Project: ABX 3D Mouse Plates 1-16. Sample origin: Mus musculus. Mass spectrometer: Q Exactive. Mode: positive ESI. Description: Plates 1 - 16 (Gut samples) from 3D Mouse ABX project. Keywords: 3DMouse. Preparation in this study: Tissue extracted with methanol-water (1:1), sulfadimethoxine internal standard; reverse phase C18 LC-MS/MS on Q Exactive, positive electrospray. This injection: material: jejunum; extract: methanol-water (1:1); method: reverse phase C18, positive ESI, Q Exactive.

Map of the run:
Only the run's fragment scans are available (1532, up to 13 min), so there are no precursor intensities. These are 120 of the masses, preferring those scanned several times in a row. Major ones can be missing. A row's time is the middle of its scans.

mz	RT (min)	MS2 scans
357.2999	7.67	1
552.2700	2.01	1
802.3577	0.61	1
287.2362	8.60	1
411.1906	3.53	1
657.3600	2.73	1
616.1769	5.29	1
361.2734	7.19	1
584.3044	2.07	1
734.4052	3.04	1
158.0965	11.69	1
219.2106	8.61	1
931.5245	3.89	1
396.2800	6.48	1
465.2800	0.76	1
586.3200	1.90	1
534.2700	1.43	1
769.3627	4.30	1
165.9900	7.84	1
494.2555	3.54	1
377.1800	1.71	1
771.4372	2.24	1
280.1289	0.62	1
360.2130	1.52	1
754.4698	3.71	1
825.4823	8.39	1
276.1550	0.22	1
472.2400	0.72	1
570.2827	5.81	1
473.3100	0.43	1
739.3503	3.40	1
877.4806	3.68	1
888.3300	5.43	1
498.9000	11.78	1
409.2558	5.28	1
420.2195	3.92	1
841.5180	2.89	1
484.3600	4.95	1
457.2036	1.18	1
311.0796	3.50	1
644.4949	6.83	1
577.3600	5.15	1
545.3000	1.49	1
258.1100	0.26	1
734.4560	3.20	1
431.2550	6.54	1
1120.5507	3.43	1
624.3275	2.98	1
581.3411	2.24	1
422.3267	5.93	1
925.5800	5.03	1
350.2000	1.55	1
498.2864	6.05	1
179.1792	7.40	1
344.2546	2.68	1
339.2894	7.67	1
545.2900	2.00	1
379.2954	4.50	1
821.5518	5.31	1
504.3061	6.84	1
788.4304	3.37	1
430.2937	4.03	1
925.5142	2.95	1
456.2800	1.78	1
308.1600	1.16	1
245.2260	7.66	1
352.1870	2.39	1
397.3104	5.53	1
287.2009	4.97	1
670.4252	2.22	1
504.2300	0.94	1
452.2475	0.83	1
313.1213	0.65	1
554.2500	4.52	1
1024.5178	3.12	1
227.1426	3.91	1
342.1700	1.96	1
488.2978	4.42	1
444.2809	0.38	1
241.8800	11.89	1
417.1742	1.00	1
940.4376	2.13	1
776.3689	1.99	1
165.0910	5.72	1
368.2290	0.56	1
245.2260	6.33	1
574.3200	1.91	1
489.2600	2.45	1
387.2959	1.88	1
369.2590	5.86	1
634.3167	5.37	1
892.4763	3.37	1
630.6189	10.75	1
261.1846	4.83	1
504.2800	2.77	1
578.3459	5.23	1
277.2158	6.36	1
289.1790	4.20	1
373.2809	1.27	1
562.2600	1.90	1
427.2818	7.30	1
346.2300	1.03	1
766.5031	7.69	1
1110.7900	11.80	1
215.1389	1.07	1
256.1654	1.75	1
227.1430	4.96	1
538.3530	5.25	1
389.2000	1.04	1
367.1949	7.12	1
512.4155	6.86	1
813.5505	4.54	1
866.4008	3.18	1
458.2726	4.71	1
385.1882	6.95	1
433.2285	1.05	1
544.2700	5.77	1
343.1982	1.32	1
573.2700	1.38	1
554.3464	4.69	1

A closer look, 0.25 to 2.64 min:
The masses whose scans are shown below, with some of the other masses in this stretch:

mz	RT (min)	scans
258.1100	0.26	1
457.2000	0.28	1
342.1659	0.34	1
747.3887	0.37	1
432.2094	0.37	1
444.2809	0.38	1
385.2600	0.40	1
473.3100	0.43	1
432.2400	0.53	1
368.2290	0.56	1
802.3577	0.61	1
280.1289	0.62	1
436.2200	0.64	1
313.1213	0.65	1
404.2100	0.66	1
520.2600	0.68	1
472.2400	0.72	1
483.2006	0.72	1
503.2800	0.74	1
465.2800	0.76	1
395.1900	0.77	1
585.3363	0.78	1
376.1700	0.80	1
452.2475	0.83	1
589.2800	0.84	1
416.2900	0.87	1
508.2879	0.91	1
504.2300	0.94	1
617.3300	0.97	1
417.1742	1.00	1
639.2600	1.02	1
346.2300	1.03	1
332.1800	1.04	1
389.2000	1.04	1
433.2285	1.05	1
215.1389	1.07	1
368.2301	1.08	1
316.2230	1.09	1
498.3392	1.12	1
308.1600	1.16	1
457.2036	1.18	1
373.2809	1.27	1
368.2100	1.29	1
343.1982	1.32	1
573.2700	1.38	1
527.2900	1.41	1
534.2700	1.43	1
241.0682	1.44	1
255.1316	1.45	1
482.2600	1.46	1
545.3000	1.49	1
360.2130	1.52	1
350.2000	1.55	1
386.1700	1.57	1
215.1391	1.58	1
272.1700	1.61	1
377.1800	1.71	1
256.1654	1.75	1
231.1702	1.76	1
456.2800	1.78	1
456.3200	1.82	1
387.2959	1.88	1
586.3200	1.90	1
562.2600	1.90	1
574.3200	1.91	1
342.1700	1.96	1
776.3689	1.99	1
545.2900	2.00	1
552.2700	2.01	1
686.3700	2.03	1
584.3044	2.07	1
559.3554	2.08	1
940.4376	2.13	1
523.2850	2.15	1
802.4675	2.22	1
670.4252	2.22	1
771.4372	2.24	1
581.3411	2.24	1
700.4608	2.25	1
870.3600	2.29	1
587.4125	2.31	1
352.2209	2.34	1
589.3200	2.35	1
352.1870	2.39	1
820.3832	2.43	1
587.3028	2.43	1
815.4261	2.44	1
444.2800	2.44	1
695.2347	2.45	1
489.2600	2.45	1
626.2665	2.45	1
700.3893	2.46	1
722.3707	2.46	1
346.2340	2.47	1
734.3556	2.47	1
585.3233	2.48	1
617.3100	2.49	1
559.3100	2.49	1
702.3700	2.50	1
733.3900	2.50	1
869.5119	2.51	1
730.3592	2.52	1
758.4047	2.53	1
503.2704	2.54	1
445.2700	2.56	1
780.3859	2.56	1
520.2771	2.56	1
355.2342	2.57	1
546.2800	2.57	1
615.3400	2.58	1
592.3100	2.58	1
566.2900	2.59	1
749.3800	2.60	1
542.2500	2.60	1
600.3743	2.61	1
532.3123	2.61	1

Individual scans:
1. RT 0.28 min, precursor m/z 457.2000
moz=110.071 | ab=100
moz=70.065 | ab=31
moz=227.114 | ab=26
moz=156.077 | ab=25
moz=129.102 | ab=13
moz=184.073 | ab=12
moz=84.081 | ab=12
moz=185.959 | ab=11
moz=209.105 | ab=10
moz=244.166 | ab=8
Small ions: 156.077 C6H10N3O2+, 110.071 C5H8N3+, 84.081 C5H10N+, 70.065 C4H8N+. Often a marker: 110.071 (histidine immonium), 70.065 (proline immonium); isomers are possible. No formula scored well. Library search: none.

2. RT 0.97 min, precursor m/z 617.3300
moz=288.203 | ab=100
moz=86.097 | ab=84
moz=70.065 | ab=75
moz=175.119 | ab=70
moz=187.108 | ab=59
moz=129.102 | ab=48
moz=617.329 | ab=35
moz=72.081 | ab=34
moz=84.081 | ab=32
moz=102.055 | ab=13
Small ions: 102.055 C4H8NO2+, 86.097 C5H12N+, 84.081 C5H10N+, 72.081 C4H10N+, 70.065 C4H8N+. Often a marker: 86.097 (leucine or isoleucine immonium), 84.081 (lysine or pipecolate immonium), 70.065 (proline immonium); isomers are possible. No formula scored well. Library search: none.

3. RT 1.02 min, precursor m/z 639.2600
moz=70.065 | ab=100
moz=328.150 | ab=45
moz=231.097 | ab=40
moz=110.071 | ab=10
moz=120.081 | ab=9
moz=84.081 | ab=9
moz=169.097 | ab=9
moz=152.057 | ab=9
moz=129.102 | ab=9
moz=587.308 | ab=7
Small ions: 169.097 C8H13N2O2+, 120.081 C8H10N+, 110.071 C5H8N3+, 84.081 C5H10N+, 70.065 C4H8N+. Often a marker: 70.065 (proline immonium); isomers are possible. No formula scored well. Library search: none.

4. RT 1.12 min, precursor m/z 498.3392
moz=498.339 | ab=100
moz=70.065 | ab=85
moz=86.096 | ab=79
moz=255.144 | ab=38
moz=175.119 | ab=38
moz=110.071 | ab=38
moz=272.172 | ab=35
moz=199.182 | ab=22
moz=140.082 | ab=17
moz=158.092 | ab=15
Likely formula C23H43N7O5 ([M+H]+, ion C23H44N7O5+). Confidence 0.97.
Ranked candidates for C23H43N7O5 [M+H]+:
- CCC(C)C(N)C(=O)NC(C(=O)N1CCCC1C(=O)NC(CCCNC(=N)N)C(=O)O)C(C)CC (in silico) 6%
- CCC(C)C(NC(=O)C(N)CC(C)C)C(=O)N1CCCC1C(=O)NC(CCCNC(=N)N)C(=O)O (in silico) 4%
- CCC(C)C(N)C(=O)NC(CC(C)C)C(=O)N1CCCC1C(=O)NC(CCCNC(=N)N)C(=O)O (in silico) 4%
- not listed 86%
Peaks:
- m/z 70.065 C4H8N+
- m/z 86.096 C5H12N+
- m/z 110.071 C5H8N3+
- m/z 140.082 C6H10N3O+
- m/z 158.092 C6H12N3O2+
- m/z 175.119 C6H15N4O2+
- m/z 199.182 C11H23N2O+
- m/z 255.144 C11H19N4O3+
- m/z 272.172 C11H22N5O3+
- m/z 498.339 precursor

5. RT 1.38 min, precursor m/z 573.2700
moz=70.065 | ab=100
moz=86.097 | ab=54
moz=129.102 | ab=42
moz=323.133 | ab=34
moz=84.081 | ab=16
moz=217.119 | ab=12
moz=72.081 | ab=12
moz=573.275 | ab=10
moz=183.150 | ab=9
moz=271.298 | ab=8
Small ions: 86.097 C5H12N+, 84.081 C5H10N+, 72.081 C4H10N+, 70.065 C4H8N+. Often a marker: 86.097 (leucine or isoleucine immonium), 84.081 (lysine or pipecolate immonium), 70.065 (proline immonium); isomers are possible. No formula scored well. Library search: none.

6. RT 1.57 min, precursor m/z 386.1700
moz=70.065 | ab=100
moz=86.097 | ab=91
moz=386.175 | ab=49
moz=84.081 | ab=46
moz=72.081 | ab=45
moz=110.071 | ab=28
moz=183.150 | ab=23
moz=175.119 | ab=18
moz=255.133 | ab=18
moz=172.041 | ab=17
Best ion formula, uncertain: C20H24N3O5+. Another ion of the same compound would help confirm this. Confidence 0.81.
Peaks:
- m/z 70.065 C4H8N+
- m/z 72.081 C4H10N+
- m/z 84.081 C5H10N+
- m/z 86.097 C5H12N+
- m/z 110.071 C5H8N3+
- m/z 183.150 C10H19N2O+
- m/z 386.175 precursor

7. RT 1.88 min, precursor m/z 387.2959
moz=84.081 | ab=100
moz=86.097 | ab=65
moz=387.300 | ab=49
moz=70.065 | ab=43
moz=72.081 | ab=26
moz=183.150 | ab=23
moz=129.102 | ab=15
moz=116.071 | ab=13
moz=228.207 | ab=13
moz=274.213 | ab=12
Likely formula C19H38N4O4 ([M+H]+, ion C19H39N4O4+). Confidence 0.80.
Peaks:
- m/z 70.065 C4H8N+
- m/z 72.081 C4H10N+
- m/z 84.081 C5H10N+
- m/z 86.097 C5H12N+
- m/z 116.071 C5H10NO2+
- m/z 183.150 C10H19N2O+
- m/z 228.207 C12H26N3O+
- m/z 274.213 C13H28N3O3+
- m/z 387.300 precursor

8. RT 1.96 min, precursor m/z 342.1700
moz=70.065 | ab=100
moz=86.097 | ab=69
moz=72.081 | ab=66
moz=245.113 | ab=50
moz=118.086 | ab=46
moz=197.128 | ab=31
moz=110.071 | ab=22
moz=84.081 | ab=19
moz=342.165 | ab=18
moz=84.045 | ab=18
Best ion formula, uncertain: C20H24NO4+. Confidence 0.66.
Peaks:
- m/z 70.065 C4H8N+
- m/z 72.081 C4H10N+
- m/z 84.045 C4H6NO+
- m/z 84.081 C5H10N+
- m/z 86.097 C5H12N+
- m/z 118.086 C5H12NO2+

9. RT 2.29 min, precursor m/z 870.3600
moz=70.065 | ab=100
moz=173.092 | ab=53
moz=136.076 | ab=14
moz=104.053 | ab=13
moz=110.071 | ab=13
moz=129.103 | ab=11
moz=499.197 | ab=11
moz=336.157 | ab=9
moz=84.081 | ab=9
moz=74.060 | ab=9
Small ions: 173.092 C7H13N2O3+, 136.076 C8H10NO+, 110.071 C5H8N3+, 84.081 C5H10N+, 74.060 C3H8NO+, 70.065 C4H8N+. Often a marker: 70.065 (proline immonium); isomers are possible. No formula scored well. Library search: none.

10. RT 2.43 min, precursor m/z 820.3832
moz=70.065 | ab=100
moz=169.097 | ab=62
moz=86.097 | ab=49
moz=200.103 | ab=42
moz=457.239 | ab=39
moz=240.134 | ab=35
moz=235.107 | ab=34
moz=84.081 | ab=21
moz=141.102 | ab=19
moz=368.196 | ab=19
Best ion formula, uncertain: C36H54N9O13+. Another ion of the same compound would help confirm this. Confidence 0.56.
Peaks:
- m/z 70.065 C4H8N+
- m/z 84.081 C5H10N+
- m/z 86.097 C5H12N+
- m/z 141.102 C7H13N2O+
- m/z 169.097 C8H13N2O2+
- m/z 200.103 C8H14N3O3+
- m/z 240.134 C11H18N3O3+

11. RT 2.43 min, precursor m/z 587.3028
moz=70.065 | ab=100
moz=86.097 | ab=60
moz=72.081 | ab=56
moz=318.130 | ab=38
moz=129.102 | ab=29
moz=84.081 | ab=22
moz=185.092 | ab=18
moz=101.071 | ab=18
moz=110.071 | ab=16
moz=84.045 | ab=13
Likely formula C25H42N6O10 ([M+H]+, ion C25H43N6O10+). This scan alone may not settle the call. Confidence 0.92.
Peaks:
- m/z 70.065 C4H8N+
- m/z 72.081 C4H10N+
- m/z 84.045 C4H6NO+
- m/z 84.081 C5H10N+
- m/z 86.097 C5H12N+
- m/z 101.071 C4H9N2O+
- m/z 110.071 C5H8N3+
- m/z 185.092 C8H13N2O3+
- m/z 318.130 C12H20N3O7+

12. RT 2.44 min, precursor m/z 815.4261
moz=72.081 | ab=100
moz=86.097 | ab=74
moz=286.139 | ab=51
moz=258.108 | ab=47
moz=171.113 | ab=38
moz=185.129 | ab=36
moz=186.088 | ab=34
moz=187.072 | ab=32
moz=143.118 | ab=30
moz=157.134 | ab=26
Small ions: 171.113 C8H15N2O2+, 157.134 C8H17N2O+, 143.118 C7H15N2O+, 86.097 C5H12N+, 72.081 C4H10N+. Often a marker: 86.097 (leucine or isoleucine immonium); isomers are possible. No formula scored well. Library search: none.

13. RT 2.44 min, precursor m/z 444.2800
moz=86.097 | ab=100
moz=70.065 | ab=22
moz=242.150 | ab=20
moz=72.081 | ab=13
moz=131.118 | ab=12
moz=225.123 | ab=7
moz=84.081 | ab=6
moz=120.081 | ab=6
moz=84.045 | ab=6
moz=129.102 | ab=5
Best ion formula, uncertain: C20H38N5O6+. Confidence 0.69.
Peaks:
- m/z 70.065 C4H8N+
- m/z 72.081 C4H10N+
- m/z 84.045 C4H6NO+
- m/z 84.081 C5H10N+
- m/z 86.097 C5H12N+
- m/z 120.081 C8H10N+
- m/z 131.118 C6H15N2O+
- m/z 225.123 C11H17N2O3+
- m/z 242.150 C11H20N3O3+

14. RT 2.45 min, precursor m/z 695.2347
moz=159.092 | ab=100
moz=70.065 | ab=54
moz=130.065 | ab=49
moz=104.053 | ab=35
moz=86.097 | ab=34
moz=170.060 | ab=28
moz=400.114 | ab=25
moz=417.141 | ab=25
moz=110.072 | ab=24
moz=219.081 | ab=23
Likely formula C29H38N6O12S ([M+H]+, ion C29H39N6O12S+). Confidence 0.90.
Ranked candidates for C29H38N6O12S [M+H]+:
- CSCCC(NC(=O)C(CC(=O)O)NC(=O)C(CC(=O)O)NC(=O)C(N)Cc1c[nH]c2ccccc12)C(=O)NC(CCC(=O)O)C(=O)O (in silico) 23%
- not listed 77%
Peaks:
- m/z 70.065 C4H8N+
- m/z 86.097 C5H12N+
- m/z 104.053 C4H10NS+
- m/z 110.072 C5H8N3+
- m/z 130.065 C9H8N+
- m/z 159.092 C10H11N2+

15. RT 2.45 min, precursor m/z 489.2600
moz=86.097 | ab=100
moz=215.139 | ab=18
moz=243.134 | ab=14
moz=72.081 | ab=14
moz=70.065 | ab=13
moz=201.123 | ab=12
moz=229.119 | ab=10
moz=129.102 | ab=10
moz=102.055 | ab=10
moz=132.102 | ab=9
Small ions: 132.102 C6H14NO2+, 102.055 C4H8NO2+, 86.097 C5H12N+, 72.081 C4H10N+, 70.065 C4H8N+. Often a marker: 86.097 (leucine or isoleucine immonium); isomers are possible. Formula candidates: C26H37N2O7+ 0.29. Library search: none.

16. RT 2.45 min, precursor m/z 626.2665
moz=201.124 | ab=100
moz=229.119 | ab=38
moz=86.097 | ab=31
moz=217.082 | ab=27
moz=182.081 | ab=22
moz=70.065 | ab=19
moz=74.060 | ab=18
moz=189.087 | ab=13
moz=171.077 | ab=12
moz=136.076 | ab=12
Tentatively CC(C)CC(NC(=O)C(N)CC(=O)O)C(=O)NC(C(=O)NC(CC(=O)O)C(=O)NC(Cc1ccc(O)cc1)C(=O)O)C(C)O or a related isomer (C27H39N5O12, [M+H]+). Confidence 0.52. Class: Polypeptides.
Peaks:
- m/z 70.065 C4H8N+
- m/z 74.060 C3H8NO+
- m/z 86.097 C5H12N+
- m/z 136.076 C8H10NO+
- m/z 171.077 C7H11N2O3+
- m/z 182.081 C9H12NO3+
- m/z 189.087 C7H13N2O4+
- m/z 201.124 C9H17N2O3+
- m/z 217.082 C8H13N2O5+
- m/z 229.119 C10H17N2O4+

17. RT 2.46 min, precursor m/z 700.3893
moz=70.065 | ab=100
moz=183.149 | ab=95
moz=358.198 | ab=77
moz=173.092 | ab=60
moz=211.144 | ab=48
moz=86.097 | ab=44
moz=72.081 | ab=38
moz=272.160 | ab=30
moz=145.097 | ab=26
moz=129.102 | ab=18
Likely formula C31H53N7O11 ([M+H]+, ion C31H54N7O11+). Confidence 0.79.
Ranked candidates for C31H53N7O11 [M+H]+:
- CC(C)CC(NC(=O)C1CCCN1C(=O)C(C)NC(=O)C(NC(=O)C(C)NC(=O)C(N)C(C)O)C(C)C)C(=O)NC(CCC(=O)O)C(=O)O (in silico) 13%
- not listed 87%
Peaks:
- m/z 70.065 C4H8N+
- m/z 72.081 C4H10N+
- m/z 86.097 C5H12N+
- m/z 145.097 C6H13N2O2+
- m/z 173.092 C7H13N2O3+
- m/z 183.149 C10H19N2O+
- m/z 211.144 C11H19N2O2+
- m/z 272.160 C12H22N3O4+

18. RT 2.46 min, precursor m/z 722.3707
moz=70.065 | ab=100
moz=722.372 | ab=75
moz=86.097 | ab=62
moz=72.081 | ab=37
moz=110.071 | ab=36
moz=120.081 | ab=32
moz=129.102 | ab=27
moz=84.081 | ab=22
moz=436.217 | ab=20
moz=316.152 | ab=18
Appears at about the same time as scan 17, and the two masses fit one molecule, C31H53N7O11, as [M+H]+ there and [M+Na]+ here. So this ion is probably C31H53N7NaO11+.
Peaks:
- m/z 70.065 C4H8N+
- m/z 72.081 C4H10N+
- m/z 84.081 C5H10N+
- m/z 86.097 C5H12N+
- m/z 110.071 C5H8N3+
- m/z 120.081 C8H10N+
- m/z 722.372 precursor

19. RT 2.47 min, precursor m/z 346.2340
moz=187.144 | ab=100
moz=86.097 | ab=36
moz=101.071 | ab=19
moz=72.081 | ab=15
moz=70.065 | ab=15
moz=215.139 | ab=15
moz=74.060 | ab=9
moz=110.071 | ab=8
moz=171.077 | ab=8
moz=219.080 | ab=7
Tentatively Thr-Ile-Leu, CCC(C)C(NC(=O)C(N)C(C)O)C(=O)NC(CC(C)C)C(=O)O or a related isomer (C16H31N3O5, [M+H]+). Confidence 0.51.
Ranked candidates for C16H31N3O5 [M+H]+:
- Thr-Ile-Leu, CCC(C)C(NC(=O)C(N)C(C)O)C(=O)NC(CC(C)C)C(=O)O 8%
- Thr-Ile-Ile, CCC(C)C(NC(=O)C(NC(=O)C(N)C(C)O)C(C)CC)C(=O)O 5%
- Thr-Leu-Leu, CC(C)CC(NC(=O)C(CC(C)C)NC(=O)C(N)C(C)O)C(=O)O 5%
- Thr-Leu-Ile, CCC(C)C(NC(=O)C(CC(C)C)NC(=O)C(N)C(C)O)C(=O)O 4%
- not listed 78%
Peaks:
- m/z 70.065 C4H8N+
- m/z 72.081 C4H10N+
- m/z 74.060 C3H8NO+
- m/z 86.097 C5H12N+
- m/z 101.071 C4H9N2O+
- m/z 110.071 C5H8N3+
- m/z 171.077 C7H11N2O3+
- m/z 187.144 C9H19N2O2+
- m/z 215.139 C10H19N2O3+

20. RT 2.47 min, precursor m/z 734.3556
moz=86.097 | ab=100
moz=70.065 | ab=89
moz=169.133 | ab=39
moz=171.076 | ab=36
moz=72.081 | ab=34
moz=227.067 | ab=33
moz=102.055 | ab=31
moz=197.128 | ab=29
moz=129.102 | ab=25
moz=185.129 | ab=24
Likely formula C30H51N7O14 ([M+H]+, ion C30H52N7O14+). Confidence 0.87.
Peaks:
- m/z 70.065 C4H8N+
- m/z 72.081 C4H10N+
- m/z 86.097 C5H12N+
- m/z 102.055 C4H8NO2+
- m/z 169.133 C9H17N2O+
- m/z 171.076 C7H11N2O3+
- m/z 185.129 C9H17N2O2+
- m/z 197.128 C10H17N2O2+

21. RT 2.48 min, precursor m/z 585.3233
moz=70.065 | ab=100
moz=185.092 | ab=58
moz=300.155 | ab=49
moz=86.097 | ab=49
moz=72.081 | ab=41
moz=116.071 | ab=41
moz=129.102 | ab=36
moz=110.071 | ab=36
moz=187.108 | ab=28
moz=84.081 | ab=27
Best ion formula, uncertain: C26H45N6O9+. This scan alone may not settle the call. Confidence 0.89.
Peaks:
- m/z 70.065 C4H8N+
- m/z 72.081 C4H10N+
- m/z 84.081 C5H10N+
- m/z 86.097 C5H12N+
- m/z 110.071 C5H8N3+
- m/z 116.071 C5H10NO2+
- m/z 185.092 C8H13N2O3+
- m/z 187.108 C8H15N2O3+
- m/z 300.155 C13H22N3O5+

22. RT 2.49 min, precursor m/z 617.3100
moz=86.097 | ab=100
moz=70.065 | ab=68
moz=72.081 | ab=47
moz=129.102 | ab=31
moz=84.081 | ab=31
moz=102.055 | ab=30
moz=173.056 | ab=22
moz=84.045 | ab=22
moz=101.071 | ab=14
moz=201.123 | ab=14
Small ions: 173.056 C6H9N2O4+, 102.055 C4H8NO2+, 101.071 C4H9N2O+, 86.097 C5H12N+, 84.081 C5H10N+, 84.045 C4H6NO+, 72.081 C4H10N+, 70.065 C4H8N+. Often a marker: 86.097 (leucine or isoleucine immonium), 84.081 (lysine or pipecolate immonium), 84.045 (glutamate or glutamine fragment); isomers are possible. Formula candidates: C21H45N8O13+ 0.12. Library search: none.

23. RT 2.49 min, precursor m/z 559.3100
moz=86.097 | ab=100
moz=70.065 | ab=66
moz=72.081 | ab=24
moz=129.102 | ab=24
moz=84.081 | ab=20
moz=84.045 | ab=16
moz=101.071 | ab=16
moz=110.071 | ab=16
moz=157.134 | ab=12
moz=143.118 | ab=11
Small ions: 157.134 C8H17N2O+, 143.118 C7H15N2O+, 110.071 C5H8N3+, 101.071 C4H9N2O+, 86.097 C5H12N+, 84.081 C5H10N+, 84.045 C4H6NO+, 72.081 C4H10N+, 70.065 C4H8N+. Often a marker: 110.071 (histidine immonium), 86.097 (leucine or isoleucine immonium), 84.081 (lysine or pipecolate immonium); isomers are possible. No formula scored well. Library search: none.

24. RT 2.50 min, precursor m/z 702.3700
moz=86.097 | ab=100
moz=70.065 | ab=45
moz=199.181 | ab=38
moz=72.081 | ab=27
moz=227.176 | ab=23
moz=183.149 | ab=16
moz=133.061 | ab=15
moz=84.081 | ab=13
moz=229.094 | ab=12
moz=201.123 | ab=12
Small ions: 86.097 C5H12N+, 84.081 C5H10N+, 72.081 C4H10N+, 70.065 C4H8N+. Often a marker: 70.065 (proline immonium); isomers are possible. No formula scored well. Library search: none.

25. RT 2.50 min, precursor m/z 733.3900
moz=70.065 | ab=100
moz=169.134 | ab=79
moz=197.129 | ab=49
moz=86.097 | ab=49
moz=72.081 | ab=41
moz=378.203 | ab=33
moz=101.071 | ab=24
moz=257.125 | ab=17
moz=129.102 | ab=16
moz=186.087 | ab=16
Small ions: 169.134 C9H17N2O+, 101.071 C4H9N2O+, 86.097 C5H12N+, 72.081 C4H10N+, 70.065 C4H8N+. Often a marker: 86.097 (leucine or isoleucine immonium), 70.065 (proline immonium); isomers are possible. No formula scored well. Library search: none.

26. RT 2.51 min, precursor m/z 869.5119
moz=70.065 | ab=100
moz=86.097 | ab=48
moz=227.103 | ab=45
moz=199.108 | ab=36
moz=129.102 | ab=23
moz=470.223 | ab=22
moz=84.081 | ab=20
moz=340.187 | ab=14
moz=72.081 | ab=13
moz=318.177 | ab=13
Likely formula C39H68N10O12 ([M+H]+, ion C39H69N10O12+). Confidence 0.77.
Peaks:
- m/z 70.065 C4H8N+
- m/z 72.081 C4H10N+
- m/z 84.081 C5H10N+
- m/z 86.097 C5H12N+
- m/z 199.108 C9H15N2O3+

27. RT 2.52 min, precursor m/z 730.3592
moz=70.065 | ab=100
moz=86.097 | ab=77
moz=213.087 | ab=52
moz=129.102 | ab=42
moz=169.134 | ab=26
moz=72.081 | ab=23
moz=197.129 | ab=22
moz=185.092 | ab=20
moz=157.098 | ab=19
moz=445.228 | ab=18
Small ions: 169.134 C9H17N2O+, 157.098 C7H13N2O2+, 86.097 C5H12N+, 72.081 C4H10N+, 70.065 C4H8N+. Often a marker: 86.097 (leucine or isoleucine immonium), 70.065 (proline immonium); isomers are possible. No formula scored well. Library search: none.

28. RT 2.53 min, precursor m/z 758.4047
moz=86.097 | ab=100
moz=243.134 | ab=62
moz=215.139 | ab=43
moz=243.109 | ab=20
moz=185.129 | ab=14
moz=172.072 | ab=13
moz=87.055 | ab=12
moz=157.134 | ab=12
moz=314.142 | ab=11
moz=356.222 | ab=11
Best ion formula, uncertain: C32H56N9O12+. Confidence 0.85.
Peaks:
- m/z 86.097 C5H12N+
- m/z 87.055 C3H7N2O+
- m/z 157.134 C8H17N2O+
- m/z 172.072 C6H10N3O3+
- m/z 185.129 C9H17N2O2+
- m/z 215.139 C10H19N2O3+
- m/z 243.109 C9H15N4O4+
- m/z 314.142 C7H20N7O7+
- m/z 356.222 C22H30NO3+

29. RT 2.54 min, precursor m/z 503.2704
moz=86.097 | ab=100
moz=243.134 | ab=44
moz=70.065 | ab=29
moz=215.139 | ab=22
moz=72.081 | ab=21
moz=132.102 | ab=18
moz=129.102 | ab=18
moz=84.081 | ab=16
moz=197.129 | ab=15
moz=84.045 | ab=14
Likely formula C22H38N4O9 ([M+H]+, ion C22H39N4O9+). Confidence 0.74.
Ranked candidates for C22H38N4O9 [M+H]+:
- CC(C)CC(N)C(=O)NC(CCC(=O)O)C(=O)NC(CCC(=O)O)C(=O)NC(CC(C)C)C(=O)O 13%
- not listed 87%
Peaks:
- m/z 70.065 C4H8N+
- m/z 72.081 C4H10N+
- m/z 84.045 C4H6NO+
- m/z 84.081 C5H10N+
- m/z 86.097 C5H12N+
- m/z 132.102 C6H14NO2+
- m/z 197.129 C10H17N2O2+
- m/z 215.139 C10H19N2O3+
- m/z 243.134 C11H19N2O4+

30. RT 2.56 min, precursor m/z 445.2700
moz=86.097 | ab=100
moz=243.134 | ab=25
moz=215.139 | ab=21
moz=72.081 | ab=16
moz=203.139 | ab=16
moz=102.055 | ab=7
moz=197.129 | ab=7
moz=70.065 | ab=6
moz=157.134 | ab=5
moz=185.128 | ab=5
Formula candidates: C25H37N2O5+ 0.54. Under C25H37N2O5+: fragment formulas: 243.134 C11H19N2O4+, 215.139 C10H19N2O3+, 203.139 C9H19N2O3+, 197.129 C10H17N2O2+, 185.128 C9H17N2O2+, 157.134 C8H17N2O+, 102.055 C4H8NO2+, 86.097 C5H12N+, 72.081 C4H10N+, 70.065 C4H8N+. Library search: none.

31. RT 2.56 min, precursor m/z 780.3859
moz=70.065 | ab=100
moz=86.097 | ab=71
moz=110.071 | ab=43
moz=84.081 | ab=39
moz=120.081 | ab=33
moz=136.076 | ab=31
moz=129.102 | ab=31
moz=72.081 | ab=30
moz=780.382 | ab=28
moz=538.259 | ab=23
Likely formula C32H55N9O12 ([M+Na]+, ion C32H55N9NaO12+). Another ion of the same compound would help confirm this. Confidence 0.79.
Peaks:
- m/z 70.065 C4H8N+
- m/z 72.081 C4H10N+
- m/z 84.081 C5H10N+
- m/z 86.097 C5H12N+
- m/z 110.071 C5H8N3+
- m/z 120.081 C8H10N+
- m/z 136.076 C8H10NO+
- m/z 780.382 precursor

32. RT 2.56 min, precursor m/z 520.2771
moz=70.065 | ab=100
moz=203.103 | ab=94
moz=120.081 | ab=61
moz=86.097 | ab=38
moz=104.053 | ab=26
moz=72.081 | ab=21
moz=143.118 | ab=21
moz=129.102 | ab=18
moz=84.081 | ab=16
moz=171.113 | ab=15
Likely formula C25H37N5O7 ([M+H]+, ion C25H38N5O7+). Confidence 0.75.
Peaks:
- m/z 70.065 C4H8N+
- m/z 72.081 C4H10N+
- m/z 84.081 C5H10N+
- m/z 86.097 C5H12N+
- m/z 120.081 C8H10N+
- m/z 143.118 C7H15N2O+
- m/z 171.113 C8H15N2O2+
- m/z 203.103 C8H15N2O4+

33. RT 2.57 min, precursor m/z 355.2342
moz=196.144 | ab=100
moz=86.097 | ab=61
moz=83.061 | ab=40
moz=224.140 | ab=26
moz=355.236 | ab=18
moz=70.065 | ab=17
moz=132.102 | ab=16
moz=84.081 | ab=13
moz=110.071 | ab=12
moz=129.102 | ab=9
Small ions: 132.102 C6H14NO2+, 110.071 C5H8N3+, 86.097 C5H12N+, 84.081 C5H10N+, 83.061 C4H7N2+, 70.065 C4H8N+. Often a marker: 86.097 (leucine or isoleucine immonium), 70.065 (proline immonium); isomers are possible. Formula candidates: C17H31N4O4+ 0.36. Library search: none.

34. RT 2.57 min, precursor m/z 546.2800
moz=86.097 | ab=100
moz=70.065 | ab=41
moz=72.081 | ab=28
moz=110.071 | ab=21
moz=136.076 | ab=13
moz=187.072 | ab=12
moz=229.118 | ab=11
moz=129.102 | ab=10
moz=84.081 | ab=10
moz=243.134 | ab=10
Small ions: 136.076 C8H10NO+, 110.071 C5H8N3+, 86.097 C5H12N+, 84.081 C5H10N+, 72.081 C4H10N+, 70.065 C4H8N+. Often a marker: 110.071 (histidine immonium), 86.097 (leucine or isoleucine immonium), 70.065 (proline immonium); isomers are possible. Formula candidates: C28H40N3O8+ 0.22. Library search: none.

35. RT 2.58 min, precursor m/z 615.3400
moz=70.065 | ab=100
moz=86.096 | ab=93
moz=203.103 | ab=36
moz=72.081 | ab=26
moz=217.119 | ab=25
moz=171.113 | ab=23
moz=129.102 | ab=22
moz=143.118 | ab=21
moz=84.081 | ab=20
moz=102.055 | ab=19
Small ions: 171.113 C8H15N2O2+, 143.118 C7H15N2O+, 102.055 C4H8NO2+, 86.096 C5H12N+, 84.081 C5H10N+, 72.081 C4H10N+, 70.065 C4H8N+. Often a marker: 86.096 (leucine or isoleucine immonium), 84.081 (lysine or pipecolate immonium), 70.065 (proline immonium); isomers are possible. No formula scored well. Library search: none.

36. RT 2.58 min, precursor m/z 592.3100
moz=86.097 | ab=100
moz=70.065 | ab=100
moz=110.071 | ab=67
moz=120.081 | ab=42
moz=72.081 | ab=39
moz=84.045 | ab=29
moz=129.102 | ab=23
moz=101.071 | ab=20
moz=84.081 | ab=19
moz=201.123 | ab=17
Small ions: 120.081 C8H10N+, 110.071 C5H8N3+, 101.071 C4H9N2O+, 86.097 C5H12N+, 84.081 C5H10N+, 84.045 C4H6NO+, 72.081 C4H10N+, 70.065 C4H8N+. Often a marker: 120.081 (phenylalanine immonium), 110.071 (histidine immonium), 86.097 (leucine or isoleucine immonium); isomers are possible. No formula scored well. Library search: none.

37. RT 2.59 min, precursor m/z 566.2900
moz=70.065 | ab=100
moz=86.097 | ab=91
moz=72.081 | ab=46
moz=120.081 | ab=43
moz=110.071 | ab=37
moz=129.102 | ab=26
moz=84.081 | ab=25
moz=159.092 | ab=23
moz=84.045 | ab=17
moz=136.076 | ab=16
Small ions: 159.092 C10H11N2+, 136.076 C8H10NO+, 120.081 C8H10N+, 110.071 C5H8N3+, 86.097 C5H12N+, 84.081 C5H10N+, 84.045 C4H6NO+, 72.081 C4H10N+, 70.065 C4H8N+. Often a marker: 159.092 (tryptophan immonium), 136.076 (tyrosine immonium), 120.081 (phenylalanine immonium); isomers are possible. No formula scored well. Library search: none.

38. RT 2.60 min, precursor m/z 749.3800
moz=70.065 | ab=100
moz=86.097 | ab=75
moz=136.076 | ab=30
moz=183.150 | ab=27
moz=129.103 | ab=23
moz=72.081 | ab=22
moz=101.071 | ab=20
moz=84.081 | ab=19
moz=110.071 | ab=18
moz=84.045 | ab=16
Likely formula C34H52N8O11 ([M+H]+, ion C34H53N8O11+). This scan alone may not settle the call. Confidence 0.76.
Peaks:
- m/z 70.065 C4H8N+
- m/z 72.081 C4H10N+
- m/z 84.045 C4H6NO+
- m/z 84.081 C5H10N+
- m/z 86.097 C5H12N+
- m/z 101.071 C4H9N2O+
- m/z 110.071 C5H8N3+
- m/z 136.076 C8H10NO+
- m/z 183.150 C10H19N2O+

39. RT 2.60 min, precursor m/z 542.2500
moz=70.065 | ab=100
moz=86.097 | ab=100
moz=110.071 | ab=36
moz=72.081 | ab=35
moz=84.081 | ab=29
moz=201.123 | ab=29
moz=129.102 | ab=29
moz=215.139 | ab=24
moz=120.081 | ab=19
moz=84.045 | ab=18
Small ions: 120.081 C8H10N+, 110.071 C5H8N3+, 86.097 C5H12N+, 84.081 C5H10N+, 84.045 C4H6NO+, 72.081 C4H10N+, 70.065 C4H8N+. Often a marker: 120.081 (phenylalanine immonium), 110.071 (histidine immonium), 86.097 (leucine or isoleucine immonium); isomers are possible. Formula candidates: C28H36N3O8+ 0.18. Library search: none.

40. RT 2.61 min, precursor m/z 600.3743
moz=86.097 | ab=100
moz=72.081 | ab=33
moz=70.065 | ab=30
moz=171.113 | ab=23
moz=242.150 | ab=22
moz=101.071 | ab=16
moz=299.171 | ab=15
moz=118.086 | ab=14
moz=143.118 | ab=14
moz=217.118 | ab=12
Likely formula C27H49N7O8 ([M+H]+, ion C27H50N7O8+). Confidence 0.75.
Peaks:
- m/z 70.065 C4H8N+
- m/z 72.081 C4H10N+
- m/z 86.097 C5H12N+
- m/z 101.071 C4H9N2O+
- m/z 118.086 C5H12NO2+
- m/z 143.118 C7H15N2O+
- m/z 171.113 C8H15N2O2+
- m/z 217.118 C9H17N2O4+
- m/z 242.150 C11H20N3O3+

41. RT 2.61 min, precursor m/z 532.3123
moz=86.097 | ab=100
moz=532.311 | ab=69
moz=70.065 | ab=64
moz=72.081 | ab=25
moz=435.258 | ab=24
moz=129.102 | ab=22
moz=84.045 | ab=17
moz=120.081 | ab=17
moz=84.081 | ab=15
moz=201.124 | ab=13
Likely formula C25H43N5O6 ([M+Na]+, ion C25H43N5NaO6+). Confidence 0.74.
Peaks:
- m/z 70.065 C4H8N+
- m/z 72.081 C4H10N+
- m/z 84.045 C4H6NO+
- m/z 84.081 C5H10N+
- m/z 86.097 C5H12N+
- m/z 120.081 C8H10N+
- m/z 201.124 C9H17N2O3+
- m/z 435.258 C20H36N4NaO5+ (loss of C5H7NO)
- m/z 532.311 precursor

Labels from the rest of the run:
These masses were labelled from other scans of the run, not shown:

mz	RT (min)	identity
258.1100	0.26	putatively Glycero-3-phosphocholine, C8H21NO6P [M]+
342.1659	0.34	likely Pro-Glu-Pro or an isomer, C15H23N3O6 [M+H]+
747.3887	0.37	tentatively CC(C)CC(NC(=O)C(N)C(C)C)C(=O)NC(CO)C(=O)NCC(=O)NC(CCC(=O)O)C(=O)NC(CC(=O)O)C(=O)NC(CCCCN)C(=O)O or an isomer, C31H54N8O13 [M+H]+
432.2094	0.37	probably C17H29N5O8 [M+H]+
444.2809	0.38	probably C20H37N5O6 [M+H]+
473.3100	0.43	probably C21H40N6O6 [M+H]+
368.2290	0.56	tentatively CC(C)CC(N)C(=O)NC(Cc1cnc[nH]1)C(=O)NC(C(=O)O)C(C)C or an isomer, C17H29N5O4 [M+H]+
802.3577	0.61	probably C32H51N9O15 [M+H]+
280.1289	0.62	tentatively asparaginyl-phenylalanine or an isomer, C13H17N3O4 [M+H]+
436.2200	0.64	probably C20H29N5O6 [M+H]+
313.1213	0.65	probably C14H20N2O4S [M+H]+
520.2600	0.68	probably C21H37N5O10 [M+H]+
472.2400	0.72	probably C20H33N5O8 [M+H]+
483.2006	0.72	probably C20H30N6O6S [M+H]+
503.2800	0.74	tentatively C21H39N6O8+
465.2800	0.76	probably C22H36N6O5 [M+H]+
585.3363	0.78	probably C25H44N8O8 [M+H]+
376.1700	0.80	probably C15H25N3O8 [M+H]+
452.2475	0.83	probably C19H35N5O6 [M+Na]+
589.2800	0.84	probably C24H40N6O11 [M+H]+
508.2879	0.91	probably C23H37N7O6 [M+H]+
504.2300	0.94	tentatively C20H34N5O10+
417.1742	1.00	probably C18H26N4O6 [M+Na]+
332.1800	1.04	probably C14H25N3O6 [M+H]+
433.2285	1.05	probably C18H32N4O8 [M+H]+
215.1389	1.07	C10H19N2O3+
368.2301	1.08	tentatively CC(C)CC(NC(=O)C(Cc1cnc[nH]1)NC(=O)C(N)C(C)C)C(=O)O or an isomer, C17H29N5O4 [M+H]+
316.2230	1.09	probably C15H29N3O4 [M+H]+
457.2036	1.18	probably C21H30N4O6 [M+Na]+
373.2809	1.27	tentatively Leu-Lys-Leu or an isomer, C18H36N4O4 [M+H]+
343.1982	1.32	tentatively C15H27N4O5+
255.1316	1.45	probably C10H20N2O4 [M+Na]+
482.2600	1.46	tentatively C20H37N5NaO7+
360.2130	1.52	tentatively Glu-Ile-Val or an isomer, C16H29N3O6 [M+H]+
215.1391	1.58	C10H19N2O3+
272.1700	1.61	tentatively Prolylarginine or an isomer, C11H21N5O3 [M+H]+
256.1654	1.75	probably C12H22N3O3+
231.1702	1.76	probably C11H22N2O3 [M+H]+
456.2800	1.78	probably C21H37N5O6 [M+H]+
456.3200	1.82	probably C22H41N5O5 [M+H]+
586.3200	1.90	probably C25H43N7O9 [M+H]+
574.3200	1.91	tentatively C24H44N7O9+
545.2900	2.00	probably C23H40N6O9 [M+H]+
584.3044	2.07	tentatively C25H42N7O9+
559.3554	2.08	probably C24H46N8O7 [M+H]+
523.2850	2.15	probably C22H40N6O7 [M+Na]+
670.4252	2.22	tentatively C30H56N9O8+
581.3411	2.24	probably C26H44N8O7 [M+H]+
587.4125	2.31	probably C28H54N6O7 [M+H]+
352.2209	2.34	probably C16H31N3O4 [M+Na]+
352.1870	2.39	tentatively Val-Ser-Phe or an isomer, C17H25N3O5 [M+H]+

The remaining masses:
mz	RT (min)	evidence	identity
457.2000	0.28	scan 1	not assigned
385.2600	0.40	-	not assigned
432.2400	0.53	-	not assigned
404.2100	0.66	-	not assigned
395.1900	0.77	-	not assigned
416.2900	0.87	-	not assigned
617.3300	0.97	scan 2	not assigned
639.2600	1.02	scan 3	not assigned
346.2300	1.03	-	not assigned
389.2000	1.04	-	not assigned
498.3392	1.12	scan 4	probably C23H43N7O5 [M+H]+
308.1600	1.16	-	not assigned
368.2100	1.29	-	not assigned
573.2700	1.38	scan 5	not assigned
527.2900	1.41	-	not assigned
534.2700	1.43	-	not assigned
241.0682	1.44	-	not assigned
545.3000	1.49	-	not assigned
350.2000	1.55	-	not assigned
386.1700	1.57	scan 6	tentatively C20H24N3O5+
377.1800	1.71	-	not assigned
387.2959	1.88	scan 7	probably C19H38N4O4 [M+H]+
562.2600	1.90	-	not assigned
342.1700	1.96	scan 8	tentatively C20H24NO4+
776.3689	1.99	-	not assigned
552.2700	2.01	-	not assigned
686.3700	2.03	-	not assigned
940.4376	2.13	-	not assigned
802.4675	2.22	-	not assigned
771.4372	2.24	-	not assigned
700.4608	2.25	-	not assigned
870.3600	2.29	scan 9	not assigned
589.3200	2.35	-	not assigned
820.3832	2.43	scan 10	tentatively C36H54N9O13+
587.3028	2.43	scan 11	probably C25H42N6O10 [M+H]+
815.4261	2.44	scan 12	not assigned
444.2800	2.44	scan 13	tentatively C20H38N5O6+
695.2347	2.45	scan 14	probably C29H38N6O12S [M+H]+
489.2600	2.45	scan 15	not assigned
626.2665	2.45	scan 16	tentatively CC(C)CC(NC(=O)C(N)CC(=O)O)C(=O)NC(C(=O)NC(CC(=O)O)C(=O)NC(Cc1ccc(O)cc1)C(=O)O)C(C)O or an isomer, C27H39N5O12 [M+H]+
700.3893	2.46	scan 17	probably C31H53N7O11 [M+H]+
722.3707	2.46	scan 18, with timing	probably [M+Na]+ of the molecule that gives 700.3893 (C31H53N7O11)
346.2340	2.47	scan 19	tentatively Thr-Ile-Leu or an isomer, C16H31N3O5 [M+H]+
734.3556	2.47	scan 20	probably C30H51N7O14 [M+H]+
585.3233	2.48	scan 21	tentatively C26H45N6O9+
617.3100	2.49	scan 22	not assigned
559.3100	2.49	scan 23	not assigned
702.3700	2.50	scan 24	not assigned
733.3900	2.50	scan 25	not assigned
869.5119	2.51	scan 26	probably C39H68N10O12 [M+H]+
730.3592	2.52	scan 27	not assigned
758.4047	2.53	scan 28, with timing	probably [M+H]+ of the molecule that gives 780.3859 (C32H55N9O12)
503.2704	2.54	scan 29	probably C22H38N4O9 [M+H]+
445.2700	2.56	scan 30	not assigned
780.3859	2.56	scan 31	probably C32H55N9O12 [M+Na]+
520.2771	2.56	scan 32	probably C25H37N5O7 [M+H]+
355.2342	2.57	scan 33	not assigned
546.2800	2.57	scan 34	not assigned
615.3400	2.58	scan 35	not assigned
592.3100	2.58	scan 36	not assigned
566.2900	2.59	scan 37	not assigned
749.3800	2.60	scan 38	probably C34H52N8O11 [M+H]+
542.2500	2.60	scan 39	not assigned
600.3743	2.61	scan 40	probably C27H49N7O8 [M+H]+
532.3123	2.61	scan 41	probably C25H43N5O6 [M+Na]+

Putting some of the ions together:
- At 2.46 min, 2 masses probably come from one molecule, C31H53N7O11: 700.3893 [M+H]+ and 722.3707 [M+Na]+.
- At 2.56 min, 2 masses probably come from one molecule, C32H55N9O12: 780.3859 [M+Na]+ and 758.4047 [M+H]+.